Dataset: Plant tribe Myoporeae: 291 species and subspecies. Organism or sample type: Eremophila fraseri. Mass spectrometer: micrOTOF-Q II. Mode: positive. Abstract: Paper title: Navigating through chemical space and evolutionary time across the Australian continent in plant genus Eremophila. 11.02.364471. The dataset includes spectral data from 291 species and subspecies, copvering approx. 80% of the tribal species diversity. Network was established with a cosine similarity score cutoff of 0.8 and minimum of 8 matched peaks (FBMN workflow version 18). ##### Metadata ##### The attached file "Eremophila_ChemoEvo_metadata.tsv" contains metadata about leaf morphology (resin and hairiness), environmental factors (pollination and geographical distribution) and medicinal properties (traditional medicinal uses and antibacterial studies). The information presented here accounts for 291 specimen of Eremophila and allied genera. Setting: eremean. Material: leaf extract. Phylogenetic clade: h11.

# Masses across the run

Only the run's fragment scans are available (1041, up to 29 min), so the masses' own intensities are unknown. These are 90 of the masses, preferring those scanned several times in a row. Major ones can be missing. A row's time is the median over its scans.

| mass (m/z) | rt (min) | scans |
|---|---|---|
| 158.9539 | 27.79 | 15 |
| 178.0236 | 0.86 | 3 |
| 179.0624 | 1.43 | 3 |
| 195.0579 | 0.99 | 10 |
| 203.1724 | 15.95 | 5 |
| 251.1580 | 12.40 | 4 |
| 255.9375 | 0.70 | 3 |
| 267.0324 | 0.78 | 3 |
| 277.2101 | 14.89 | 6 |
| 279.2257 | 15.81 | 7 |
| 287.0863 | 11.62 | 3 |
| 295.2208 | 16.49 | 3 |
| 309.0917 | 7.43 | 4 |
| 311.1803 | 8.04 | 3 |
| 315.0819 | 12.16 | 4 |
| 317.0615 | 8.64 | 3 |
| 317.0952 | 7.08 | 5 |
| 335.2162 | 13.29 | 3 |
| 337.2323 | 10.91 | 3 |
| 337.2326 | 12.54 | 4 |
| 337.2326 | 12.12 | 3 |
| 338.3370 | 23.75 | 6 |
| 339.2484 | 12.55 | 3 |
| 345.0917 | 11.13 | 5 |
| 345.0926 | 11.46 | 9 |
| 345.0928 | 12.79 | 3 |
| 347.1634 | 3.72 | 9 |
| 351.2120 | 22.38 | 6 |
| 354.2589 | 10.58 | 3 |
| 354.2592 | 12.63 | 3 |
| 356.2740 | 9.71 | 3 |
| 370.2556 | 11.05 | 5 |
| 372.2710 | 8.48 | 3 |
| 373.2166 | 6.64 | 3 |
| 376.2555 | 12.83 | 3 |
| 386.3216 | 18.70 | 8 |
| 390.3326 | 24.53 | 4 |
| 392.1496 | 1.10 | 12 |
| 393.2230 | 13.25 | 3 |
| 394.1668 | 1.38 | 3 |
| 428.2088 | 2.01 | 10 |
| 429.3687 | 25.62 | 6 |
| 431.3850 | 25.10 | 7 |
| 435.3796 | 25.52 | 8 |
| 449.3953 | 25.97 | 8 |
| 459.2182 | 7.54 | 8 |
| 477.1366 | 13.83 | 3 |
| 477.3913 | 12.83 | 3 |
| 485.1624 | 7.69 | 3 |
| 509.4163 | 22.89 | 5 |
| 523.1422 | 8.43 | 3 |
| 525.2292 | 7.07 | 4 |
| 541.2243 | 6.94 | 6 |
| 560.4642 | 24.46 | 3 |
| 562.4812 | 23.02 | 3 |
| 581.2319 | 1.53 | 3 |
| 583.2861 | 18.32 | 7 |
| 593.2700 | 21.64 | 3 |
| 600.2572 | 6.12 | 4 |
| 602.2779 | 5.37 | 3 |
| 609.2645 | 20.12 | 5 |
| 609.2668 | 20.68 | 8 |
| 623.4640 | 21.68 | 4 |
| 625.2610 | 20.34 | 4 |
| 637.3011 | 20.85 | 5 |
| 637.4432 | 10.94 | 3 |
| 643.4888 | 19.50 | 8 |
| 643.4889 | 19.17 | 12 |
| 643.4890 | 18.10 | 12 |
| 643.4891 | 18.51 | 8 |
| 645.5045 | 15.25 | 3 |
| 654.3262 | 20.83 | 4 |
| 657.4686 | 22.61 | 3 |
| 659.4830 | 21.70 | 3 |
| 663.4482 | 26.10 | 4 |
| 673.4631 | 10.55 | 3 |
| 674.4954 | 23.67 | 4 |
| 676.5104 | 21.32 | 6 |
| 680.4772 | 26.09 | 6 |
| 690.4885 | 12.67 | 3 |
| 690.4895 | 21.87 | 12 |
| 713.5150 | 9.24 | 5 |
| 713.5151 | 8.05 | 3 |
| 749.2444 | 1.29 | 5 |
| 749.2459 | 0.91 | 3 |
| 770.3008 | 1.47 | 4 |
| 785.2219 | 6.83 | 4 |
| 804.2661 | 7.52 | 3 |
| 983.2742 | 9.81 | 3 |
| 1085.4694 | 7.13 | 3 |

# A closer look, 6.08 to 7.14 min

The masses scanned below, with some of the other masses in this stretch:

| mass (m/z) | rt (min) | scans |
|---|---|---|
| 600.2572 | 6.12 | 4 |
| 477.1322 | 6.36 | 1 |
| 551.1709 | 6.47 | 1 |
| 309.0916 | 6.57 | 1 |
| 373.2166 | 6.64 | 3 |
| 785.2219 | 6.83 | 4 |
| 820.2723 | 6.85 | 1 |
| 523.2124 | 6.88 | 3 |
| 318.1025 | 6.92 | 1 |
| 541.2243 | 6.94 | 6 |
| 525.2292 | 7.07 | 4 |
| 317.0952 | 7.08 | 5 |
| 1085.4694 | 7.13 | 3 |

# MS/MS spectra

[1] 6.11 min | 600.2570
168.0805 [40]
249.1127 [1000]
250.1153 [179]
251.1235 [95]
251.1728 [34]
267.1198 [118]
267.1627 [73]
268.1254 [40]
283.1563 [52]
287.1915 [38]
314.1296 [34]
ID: [M+NH4]+ of C28H38O13: Lyoniresinol 9'-glucoside, COc1cc(C2c3c(cc(OC)c(O)c3OC)CC(CO)C2COC2OC(CO)C(O)C(O)C2O)cc(OC)c1O, or an isomer much like it. Confidence 0.97.
Annotated peaks:
- 249.1127 C14H17O4+
- 267.1198 C14H19O5+
Chance of each structure for C28H38O13 [M+NH4]+:
- 28% Lyoniresinol 9'-glucoside, COc1cc(C2c3c(cc(OC)c(O)c3OC)CC(CO)C2COC2OC(CO)C(O)C(O)C2O)cc(OC)c1O
- 17% Lyoniresinol 9-glucoside, COc1cc(C2c3c(cc(OC)c(O)c3OC)CC(COC3OC(CO)C(O)C(O)C3O)C2CO)cc(OC)c1O
- 55% something else

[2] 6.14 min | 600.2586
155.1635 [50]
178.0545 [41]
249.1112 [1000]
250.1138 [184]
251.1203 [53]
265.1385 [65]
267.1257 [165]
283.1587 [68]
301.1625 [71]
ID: [M+NH4]+ of C28H38O13: Lyoniresinol 9'-glucoside, COc1cc(C2c3c(cc(OC)c(O)c3OC)CC(CO)C2COC2OC(CO)C(O)C(O)C2O)cc(OC)c1O, or an isomer much like it. Confidence 0.97.
Annotated peaks:
- 249.1112 C14H17O4+
- 301.1625 C15H25O6+
Chance of each structure for C28H38O13 [M+NH4]+:
- 28% Lyoniresinol 9'-glucoside, COc1cc(C2c3c(cc(OC)c(O)c3OC)CC(CO)C2COC2OC(CO)C(O)C(O)C2O)cc(OC)c1O
- 17% Lyoniresinol 9-glucoside, COc1cc(C2c3c(cc(OC)c(O)c3OC)CC(COC3OC(CO)C(O)C(O)C3O)C2CO)cc(OC)c1O
- 55% something else

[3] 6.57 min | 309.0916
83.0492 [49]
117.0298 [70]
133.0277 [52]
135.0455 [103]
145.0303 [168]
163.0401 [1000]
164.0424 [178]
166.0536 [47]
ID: Ion formula C15H17O7+; adduct and structure open. Confidence 1.00.
Annotated peaks:
- 83.0492 C5H7O+
- 133.0277 C8H5O2+
- 135.0455 C8H7O2+
- 163.0401 C9H7O3+

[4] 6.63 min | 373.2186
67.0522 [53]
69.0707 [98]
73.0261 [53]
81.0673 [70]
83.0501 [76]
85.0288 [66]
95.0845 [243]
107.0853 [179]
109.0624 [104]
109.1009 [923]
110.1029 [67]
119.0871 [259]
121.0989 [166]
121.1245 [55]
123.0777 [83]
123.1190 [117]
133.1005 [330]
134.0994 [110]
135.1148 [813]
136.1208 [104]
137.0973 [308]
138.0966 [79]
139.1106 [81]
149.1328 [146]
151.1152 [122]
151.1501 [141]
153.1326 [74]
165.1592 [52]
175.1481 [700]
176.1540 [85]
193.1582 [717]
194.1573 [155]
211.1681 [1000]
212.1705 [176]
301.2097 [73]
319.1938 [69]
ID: Likely formula C19H32O7 ([M+H]+, ion C19H33O7+). Confidence 0.97.
Annotated peaks:
- 69.0707 C5H9+
- 83.0501 C5H7O+
- 85.0288 C4H5O2+
- 95.0845 C7H11+
- 107.0853 C8H11+
- 109.1009 C8H13+
- 119.0871 C9H11+
- 133.1005 C10H13+
- 137.0973 C9H13O+
- 139.1106 C9H15O+
- 149.1328 C11H17+
- 175.1481 C13H19+
- 193.1582 C13H21O+
- 211.1681 C13H23O2+
- 319.1938 C19H27O4+ loss of 3 H2O
Chance of each structure for C19H32O7 [M+H]+:
- 12% CC1=CC(=O)CC(C)(C)C1CCC(C)OC1OC(CO)C(O)C(O)C1O
- 88% something else

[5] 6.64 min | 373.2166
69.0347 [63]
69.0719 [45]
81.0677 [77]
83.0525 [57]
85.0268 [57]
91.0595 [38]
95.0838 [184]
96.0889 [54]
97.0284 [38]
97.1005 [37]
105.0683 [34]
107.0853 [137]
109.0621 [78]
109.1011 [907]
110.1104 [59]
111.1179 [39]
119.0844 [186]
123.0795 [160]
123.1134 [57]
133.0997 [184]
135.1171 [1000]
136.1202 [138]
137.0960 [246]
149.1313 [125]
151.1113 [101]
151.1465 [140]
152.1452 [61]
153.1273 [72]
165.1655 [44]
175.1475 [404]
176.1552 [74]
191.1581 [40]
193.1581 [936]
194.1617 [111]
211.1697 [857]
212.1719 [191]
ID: Likely formula C19H32O7 ([M+H]+, ion C19H33O7+). Confidence 0.97.
Annotated peaks:
- 69.0347 C4H5O+
- 85.0268 C4H5O2+
- 95.0838 C7H11+
- 107.0853 C8H11+
- 109.1011 C8H13+
- 119.0844 C9H11+
- 123.0795 C8H11O+
- 133.0997 C10H13+
- 135.1171 C10H15+
- 137.0960 C9H13O+
- 149.1313 C11H17+
- 151.1113 C10H15O+
- 151.1465 C11H19+
- 153.1273 C10H17O+
- 165.1655 C12H21+
- 175.1475 C13H19+
- 193.1581 C13H21O+
- 211.1697 C13H23O2+
Chance of each structure for C19H32O7 [M+H]+:
- 12% CC1=CC(=O)CC(C)(C)C1CCC(C)OC1OC(CO)C(O)C(O)C1O
- 88% something else

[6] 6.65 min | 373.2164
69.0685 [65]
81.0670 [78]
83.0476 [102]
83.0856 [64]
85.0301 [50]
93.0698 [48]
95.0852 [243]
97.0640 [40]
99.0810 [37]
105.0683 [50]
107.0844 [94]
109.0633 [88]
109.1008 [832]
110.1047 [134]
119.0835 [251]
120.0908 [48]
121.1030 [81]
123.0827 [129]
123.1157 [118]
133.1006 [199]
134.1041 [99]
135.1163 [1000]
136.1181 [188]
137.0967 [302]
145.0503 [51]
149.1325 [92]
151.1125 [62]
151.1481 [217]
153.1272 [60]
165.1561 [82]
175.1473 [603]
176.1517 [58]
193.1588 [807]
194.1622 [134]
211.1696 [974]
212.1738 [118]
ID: Likely formula C19H32O7 ([M+H]+, ion C19H33O7+). Confidence 0.98.
Annotated peaks:
- 69.0685 C5H9+
- 83.0476 C5H7O+
- 83.0856 C6H11+
- 85.0301 C4H5O2+
- 93.0698 C7H9+
- 95.0852 C7H11+
- 105.0683 C8H9+
- 107.0844 C8H11+
- 109.0633 C7H9O+
- 109.1008 C8H13+
- 123.1157 C9H15+
- 133.1006 C10H13+
- 135.1163 C10H15+
- 137.0967 C9H13O+
- 145.0503 C6H9O4+
- 149.1325 C11H17+
- 151.1125 C10H15O+
- 151.1481 C11H19+
- 153.1272 C10H17O+
- 175.1473 C13H19+
- 193.1588 C13H21O+
- 211.1696 C13H23O2+
Chance of each structure for C19H32O7 [M+H]+:
- 12% CC1=CC(=O)CC(C)(C)C1CCC(C)OC1OC(CO)C(O)C(O)C1O
- 88% something else

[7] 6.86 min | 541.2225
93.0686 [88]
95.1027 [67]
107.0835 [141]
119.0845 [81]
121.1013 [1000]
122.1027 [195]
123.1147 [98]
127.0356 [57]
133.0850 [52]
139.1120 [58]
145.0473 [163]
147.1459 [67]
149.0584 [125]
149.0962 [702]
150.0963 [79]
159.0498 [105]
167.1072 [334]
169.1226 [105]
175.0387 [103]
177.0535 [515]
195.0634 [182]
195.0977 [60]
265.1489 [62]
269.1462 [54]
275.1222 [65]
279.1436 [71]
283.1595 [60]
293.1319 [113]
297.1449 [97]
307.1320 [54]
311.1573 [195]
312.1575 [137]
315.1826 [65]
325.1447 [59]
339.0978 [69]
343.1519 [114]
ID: Ion formula C26H37O12+; adduct and structure open. A better scan would help confirm this. Confidence 0.91.
Annotated peaks:
- 93.0686 C7H9+
- 119.0845 C9H11+
- 121.1013 C9H13+
- 133.0850 C6H13O3+
- 139.1120 C9H15O+
- 149.0584 C9H9O2+
- 149.0962 C10H13O+
- 167.1072 C10H15O2+
- 169.1226 C10H17O2+
- 175.0387 C10H7O3+
- 177.0535 C10H9O3+
- 195.0634 C10H11O4+
- 279.1436 C12H23O7+
- 293.1319 C23H17+
- 297.1449 C19H21O3+
- 315.1826 C16H27O6+
- 343.1519 C20H23O5+

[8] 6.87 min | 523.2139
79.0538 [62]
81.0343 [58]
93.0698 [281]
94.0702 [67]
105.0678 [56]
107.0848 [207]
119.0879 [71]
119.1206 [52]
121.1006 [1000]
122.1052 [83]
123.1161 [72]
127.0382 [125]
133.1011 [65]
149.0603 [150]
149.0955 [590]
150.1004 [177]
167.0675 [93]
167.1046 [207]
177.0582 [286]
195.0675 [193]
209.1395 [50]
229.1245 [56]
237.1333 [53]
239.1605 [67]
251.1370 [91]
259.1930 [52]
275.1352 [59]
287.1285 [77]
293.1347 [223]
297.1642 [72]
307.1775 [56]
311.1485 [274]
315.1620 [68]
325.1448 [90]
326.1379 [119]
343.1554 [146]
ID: Best ion formula, uncertain: C26H35O11+. This ion alone may not settle the call. Confidence 0.89.
Annotated peaks:
- 79.0538 C6H7+
- 81.0343 C5H5O+
- 93.0698 C7H9+
- 107.0848 C8H11+
- 121.1006 C9H13+
- 123.1161 C9H15+
- 127.0382 C6H7O3+
- 133.1011 C10H13+
- 149.0603 C9H9O2+
- 149.0955 C10H13O+
- 167.1046 C10H15O2+
- 209.1395 C9H21O5+
- 229.1245 C15H17O2+
- 237.1333 C10H21O6+
- 259.1930 C14H27O4+
- 287.1285 C17H19O4+
- 293.1347 C16H21O5+
- 297.1642 C23H21+
- 307.1775 C14H27O7+
- 311.1485 C16H23O6+
- 325.1448 C20H21O4+
- 343.1554 C20H23O5+

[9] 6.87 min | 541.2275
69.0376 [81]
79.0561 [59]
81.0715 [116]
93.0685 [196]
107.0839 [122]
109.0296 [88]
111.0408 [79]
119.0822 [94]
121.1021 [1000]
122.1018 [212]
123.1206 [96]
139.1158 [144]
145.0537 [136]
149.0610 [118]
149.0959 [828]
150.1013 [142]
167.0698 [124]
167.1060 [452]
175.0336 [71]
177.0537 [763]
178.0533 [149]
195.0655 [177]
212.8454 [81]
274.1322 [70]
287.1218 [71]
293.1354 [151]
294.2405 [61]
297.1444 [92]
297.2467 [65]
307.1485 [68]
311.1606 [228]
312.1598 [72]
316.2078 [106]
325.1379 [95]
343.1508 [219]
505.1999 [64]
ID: Ion formula C26H37O12+; adduct and structure open. Confidence 0.92.
Annotated peaks:
- 81.0715 C6H9+
- 93.0685 C7H9+
- 107.0839 C8H11+
- 109.0296 C6H5O2+
- 121.1021 C9H13+
- 149.0610 C9H9O2+
- 149.0959 C10H13O+
- 167.0698 C9H11O3+
- 167.1060 C10H15O2+
- 177.0537 C10H9O3+
- 195.0655 C10H11O4+
- 311.1606 C20H23O3+
- 343.1508 C20H23O5+

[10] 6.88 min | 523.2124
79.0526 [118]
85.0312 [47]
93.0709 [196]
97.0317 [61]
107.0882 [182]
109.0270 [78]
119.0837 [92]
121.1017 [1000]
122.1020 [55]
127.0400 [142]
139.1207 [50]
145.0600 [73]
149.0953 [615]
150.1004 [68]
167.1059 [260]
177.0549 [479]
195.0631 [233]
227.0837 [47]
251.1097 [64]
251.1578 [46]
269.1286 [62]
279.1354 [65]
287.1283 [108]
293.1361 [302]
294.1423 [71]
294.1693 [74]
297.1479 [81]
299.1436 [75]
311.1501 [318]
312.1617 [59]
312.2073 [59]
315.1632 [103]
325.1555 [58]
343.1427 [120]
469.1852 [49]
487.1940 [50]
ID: Best ion formula, uncertain: C26H35O11+. Confidence 0.88.
Annotated peaks:
- 79.0526 C6H7+
- 93.0709 C7H9+
- 109.0270 C6H5O2+
- 119.0837 C9H11+
- 121.1017 C9H13+
- 127.0400 C6H7O3+
- 149.0953 C10H13O+
- 167.1059 C10H15O2+
- 177.0549 C10H9O3+
- 195.0631 C10H11O4+
- 227.0837 C18H11+
- 251.1097 C10H19O7+
- 279.1354 C19H19O2+
- 287.1283 C17H19O4+
- 293.1361 C16H21O5+
- 297.1479 C19H21O3+
- 311.1501 C16H23O6+
- 315.1632 C12H27O9+
- 325.1555 C24H21O+
- 469.1852 C26H29O8+ loss of 3 H2O
- 487.1940 C26H31O9+ loss of 2 H2O

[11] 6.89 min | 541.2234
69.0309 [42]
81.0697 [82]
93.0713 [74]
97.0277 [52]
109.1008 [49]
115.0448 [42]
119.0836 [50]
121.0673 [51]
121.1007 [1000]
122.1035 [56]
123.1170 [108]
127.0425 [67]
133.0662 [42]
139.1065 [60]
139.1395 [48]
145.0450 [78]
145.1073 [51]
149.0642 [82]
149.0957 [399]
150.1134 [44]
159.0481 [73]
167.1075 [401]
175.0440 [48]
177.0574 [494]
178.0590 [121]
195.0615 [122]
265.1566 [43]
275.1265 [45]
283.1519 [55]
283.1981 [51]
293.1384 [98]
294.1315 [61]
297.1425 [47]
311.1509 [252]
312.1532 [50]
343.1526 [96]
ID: Ion formula C26H37O12+; adduct and structure open. A better scan would help confirm this. Confidence 0.91.
Annotated peaks:
- 81.0697 C6H9+
- 93.0713 C7H9+
- 97.0277 C5H5O2+
- 109.1008 C8H13+
- 119.0836 C9H11+
- 121.1007 C9H13+
- 123.1170 C9H15+
- 133.0662 C9H9O+
- 149.0957 C10H13O+
- 167.1075 C10H15O2+
- 265.1566 C19H21O+
- 275.1265 C16H19O4+
- 283.1519 C15H23O5+
- 293.1384 C16H21O5+
- 311.1509 C16H23O6+
- 343.1526 C20H23O5+

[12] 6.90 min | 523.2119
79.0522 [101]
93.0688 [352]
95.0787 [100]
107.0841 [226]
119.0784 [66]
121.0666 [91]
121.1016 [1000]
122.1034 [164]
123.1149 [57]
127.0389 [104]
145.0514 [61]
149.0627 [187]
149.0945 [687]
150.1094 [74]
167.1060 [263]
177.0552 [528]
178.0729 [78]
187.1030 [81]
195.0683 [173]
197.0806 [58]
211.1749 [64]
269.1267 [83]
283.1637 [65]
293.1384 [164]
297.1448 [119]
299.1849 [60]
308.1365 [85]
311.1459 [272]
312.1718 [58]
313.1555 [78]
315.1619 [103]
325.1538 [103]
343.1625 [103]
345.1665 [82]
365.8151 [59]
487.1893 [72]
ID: Best ion formula, uncertain: C26H35O11+. This ion alone may not settle the call. Confidence 0.68.
Annotated peaks:
- 93.0688 C7H9+
- 107.0841 C8H11+
- 121.0666 C8H9O+
- 121.1016 C9H13+
- 123.1149 C9H15+
- 127.0389 C6H7O3+
- 149.0945 C10H13O+
- 167.1060 C10H15O2+
- 177.0552 C10H9O3+
- 197.0806 C10H13O4+
- 293.1384 C16H21O5+
- 297.1448 C19H21O3+
- 299.1849 C16H27O5+
- 313.1555 C23H21O+
- 343.1625 C13H27O10+
- 345.1665 C20H25O5+

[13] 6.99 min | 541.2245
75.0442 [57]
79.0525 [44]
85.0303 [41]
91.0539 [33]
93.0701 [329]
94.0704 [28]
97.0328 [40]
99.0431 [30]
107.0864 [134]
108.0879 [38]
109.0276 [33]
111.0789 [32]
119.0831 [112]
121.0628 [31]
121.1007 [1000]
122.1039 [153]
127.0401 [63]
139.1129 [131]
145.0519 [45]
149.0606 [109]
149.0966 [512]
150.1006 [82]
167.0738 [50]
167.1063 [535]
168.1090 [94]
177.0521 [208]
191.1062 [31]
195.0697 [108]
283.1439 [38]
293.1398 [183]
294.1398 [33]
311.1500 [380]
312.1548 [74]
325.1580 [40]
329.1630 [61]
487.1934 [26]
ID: Ion formula C26H37O12+; adduct and structure open. Confidence 0.92.
Annotated peaks:
- 75.0442 C3H7O2+
- 79.0525 C6H7+
- 93.0701 C7H9+
- 107.0864 C8H11+
- 121.1007 C9H13+
- 127.0401 C6H7O3+
- 139.1129 C9H15O+
- 149.0606 C9H9O2+
- 149.0966 C10H13O+
- 167.1063 C10H15O2+
- 293.1398 C16H21O5+
- 311.1500 C16H23O6+
- 329.1630 C16H25O7+

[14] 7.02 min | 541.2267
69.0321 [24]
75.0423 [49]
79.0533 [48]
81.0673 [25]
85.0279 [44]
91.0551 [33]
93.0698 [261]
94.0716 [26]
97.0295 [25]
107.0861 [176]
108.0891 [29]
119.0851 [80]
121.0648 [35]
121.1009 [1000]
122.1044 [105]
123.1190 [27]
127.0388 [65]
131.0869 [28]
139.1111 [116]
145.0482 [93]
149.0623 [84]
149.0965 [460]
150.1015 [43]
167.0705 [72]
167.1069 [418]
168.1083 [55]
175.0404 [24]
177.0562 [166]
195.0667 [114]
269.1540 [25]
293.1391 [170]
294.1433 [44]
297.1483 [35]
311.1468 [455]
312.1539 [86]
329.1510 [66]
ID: Ion formula C26H37O12+; adduct and structure open. Confidence 0.92.
Annotated peaks:
- 75.0423 C3H7O2+
- 79.0533 C6H7+
- 85.0279 C4H5O2+
- 93.0698 C7H9+
- 107.0861 C8H11+
- 119.0851 C9H11+
- 121.1009 C9H13+
- 127.0388 C6H7O3+
- 139.1111 C9H15O+
- 145.0482 C6H9O4+
- 149.0965 C10H13O+
- 167.0705 C9H11O3+
- 167.1069 C10H15O2+
- 177.0562 C10H9O3+
- 195.0667 C10H11O4+
- 293.1391 C16H21O5+
- 311.1468 C16H23O6+
- 329.1510 C23H21O2+

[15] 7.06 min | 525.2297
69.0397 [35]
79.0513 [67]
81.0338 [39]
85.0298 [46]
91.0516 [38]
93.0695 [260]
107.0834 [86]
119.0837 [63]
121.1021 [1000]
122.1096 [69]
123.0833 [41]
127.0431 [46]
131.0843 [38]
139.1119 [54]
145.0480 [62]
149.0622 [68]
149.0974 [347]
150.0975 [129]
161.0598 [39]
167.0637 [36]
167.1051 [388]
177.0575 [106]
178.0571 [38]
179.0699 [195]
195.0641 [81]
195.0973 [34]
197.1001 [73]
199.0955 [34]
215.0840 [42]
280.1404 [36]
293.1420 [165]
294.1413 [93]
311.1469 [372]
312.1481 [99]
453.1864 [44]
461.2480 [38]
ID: Ion formula C26H37O11+; adduct and structure open. Confidence 1.00.
Annotated peaks:
- 85.0298 C4H5O2+
- 93.0695 C7H9+
- 119.0837 C9H11+
- 121.1021 C9H13+
- 139.1119 C9H15O+
- 145.0480 C6H9O4+
- 149.0974 C10H13O+
- 167.1051 C10H15O2+
- 179.0699 C10H11O3+
- 195.0641 C10H11O4+
- 197.1001 C7H17O6+
- 215.0840 C17H11+
- 311.1469 C16H23O6+
- 453.1864 C26H29O7+

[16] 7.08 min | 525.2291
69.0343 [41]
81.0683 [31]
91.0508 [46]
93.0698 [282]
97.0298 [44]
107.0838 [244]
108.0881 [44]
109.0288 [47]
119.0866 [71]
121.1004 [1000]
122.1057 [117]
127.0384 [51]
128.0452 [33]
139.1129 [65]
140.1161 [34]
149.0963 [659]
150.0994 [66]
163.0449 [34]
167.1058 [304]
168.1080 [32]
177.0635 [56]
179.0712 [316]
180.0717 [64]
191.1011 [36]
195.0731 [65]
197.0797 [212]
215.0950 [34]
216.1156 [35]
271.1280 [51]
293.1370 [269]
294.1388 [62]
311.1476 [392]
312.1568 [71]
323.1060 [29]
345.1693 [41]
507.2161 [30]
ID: Ion formula C26H37O11+; adduct and structure open. Confidence 1.00.
Annotated peaks:
- 69.0343 C4H5O+
- 93.0698 C7H9+
- 97.0298 C5H5O2+
- 107.0838 C8H11+
- 109.0288 C6H5O2+
- 119.0866 C9H11+
- 121.1004 C9H13+
- 127.0384 C6H7O3+
- 139.1129 C9H15O+
- 149.0963 C10H13O+
- 167.1058 C10H15O2+
- 179.0712 C10H11O3+
- 197.0797 C10H13O4+
- 293.1370 C16H21O5+
- 311.1476 C16H23O6+
- 345.1693 C20H25O5+

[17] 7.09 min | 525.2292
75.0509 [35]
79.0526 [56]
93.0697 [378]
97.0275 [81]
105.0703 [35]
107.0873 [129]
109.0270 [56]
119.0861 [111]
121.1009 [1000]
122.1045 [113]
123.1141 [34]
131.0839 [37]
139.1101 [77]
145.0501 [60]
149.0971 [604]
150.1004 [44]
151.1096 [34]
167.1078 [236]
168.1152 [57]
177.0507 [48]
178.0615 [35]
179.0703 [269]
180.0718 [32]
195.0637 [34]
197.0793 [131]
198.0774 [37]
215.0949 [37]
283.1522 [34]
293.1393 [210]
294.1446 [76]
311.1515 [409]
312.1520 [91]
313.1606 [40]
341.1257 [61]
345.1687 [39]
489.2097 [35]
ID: Ion formula C26H37O11+; adduct and structure open. Confidence 1.00.
Annotated peaks:
- 79.0526 C6H7+
- 93.0697 C7H9+
- 97.0275 C5H5O2+
- 109.0270 C6H5O2+
- 119.0861 C9H11+
- 121.1009 C9H13+
- 139.1101 C9H15O+
- 145.0501 C6H9O4+
- 149.0971 C10H13O+
- 167.1078 C10H15O2+
- 179.0703 C10H11O3+
- 197.0793 C10H13O4+
- 293.1393 C16H21O5+
- 311.1515 C16H23O6+
- 341.1257 C16H21O8+

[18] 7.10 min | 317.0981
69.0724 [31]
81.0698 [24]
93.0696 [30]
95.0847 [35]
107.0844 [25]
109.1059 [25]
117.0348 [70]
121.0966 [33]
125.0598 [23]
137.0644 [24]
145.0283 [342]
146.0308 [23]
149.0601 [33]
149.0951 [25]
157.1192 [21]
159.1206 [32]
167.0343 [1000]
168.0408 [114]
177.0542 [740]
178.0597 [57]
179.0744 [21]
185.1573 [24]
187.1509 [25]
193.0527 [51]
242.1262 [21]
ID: Likely formula C17H16O6 ([M+H]+, ion C17H17O6+). Confidence 0.94.
Annotated peaks:
- 117.0348 C8H5O+
- 145.0283 C9H5O2+
- 167.0343 C8H7O4+
- 177.0542 C10H9O3+

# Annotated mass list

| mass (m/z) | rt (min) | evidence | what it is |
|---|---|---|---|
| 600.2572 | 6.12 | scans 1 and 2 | Lyoniresinol 9'-glucoside or an isomer, C28H38O13 [M+NH4]+ |
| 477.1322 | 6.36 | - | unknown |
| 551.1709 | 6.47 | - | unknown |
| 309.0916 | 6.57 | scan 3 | C15H17O7+ |
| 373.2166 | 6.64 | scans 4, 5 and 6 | probably C19H32O7 [M+H]+ |
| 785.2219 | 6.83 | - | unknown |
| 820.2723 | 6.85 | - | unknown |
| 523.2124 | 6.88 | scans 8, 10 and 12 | tentatively C26H35O11+ |
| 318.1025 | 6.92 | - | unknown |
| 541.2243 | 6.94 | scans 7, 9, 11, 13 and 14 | probably C26H37O12+ |
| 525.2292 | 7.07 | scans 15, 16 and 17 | C26H37O11+ |
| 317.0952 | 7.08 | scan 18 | probably C17H16O6 [M+H]+ |
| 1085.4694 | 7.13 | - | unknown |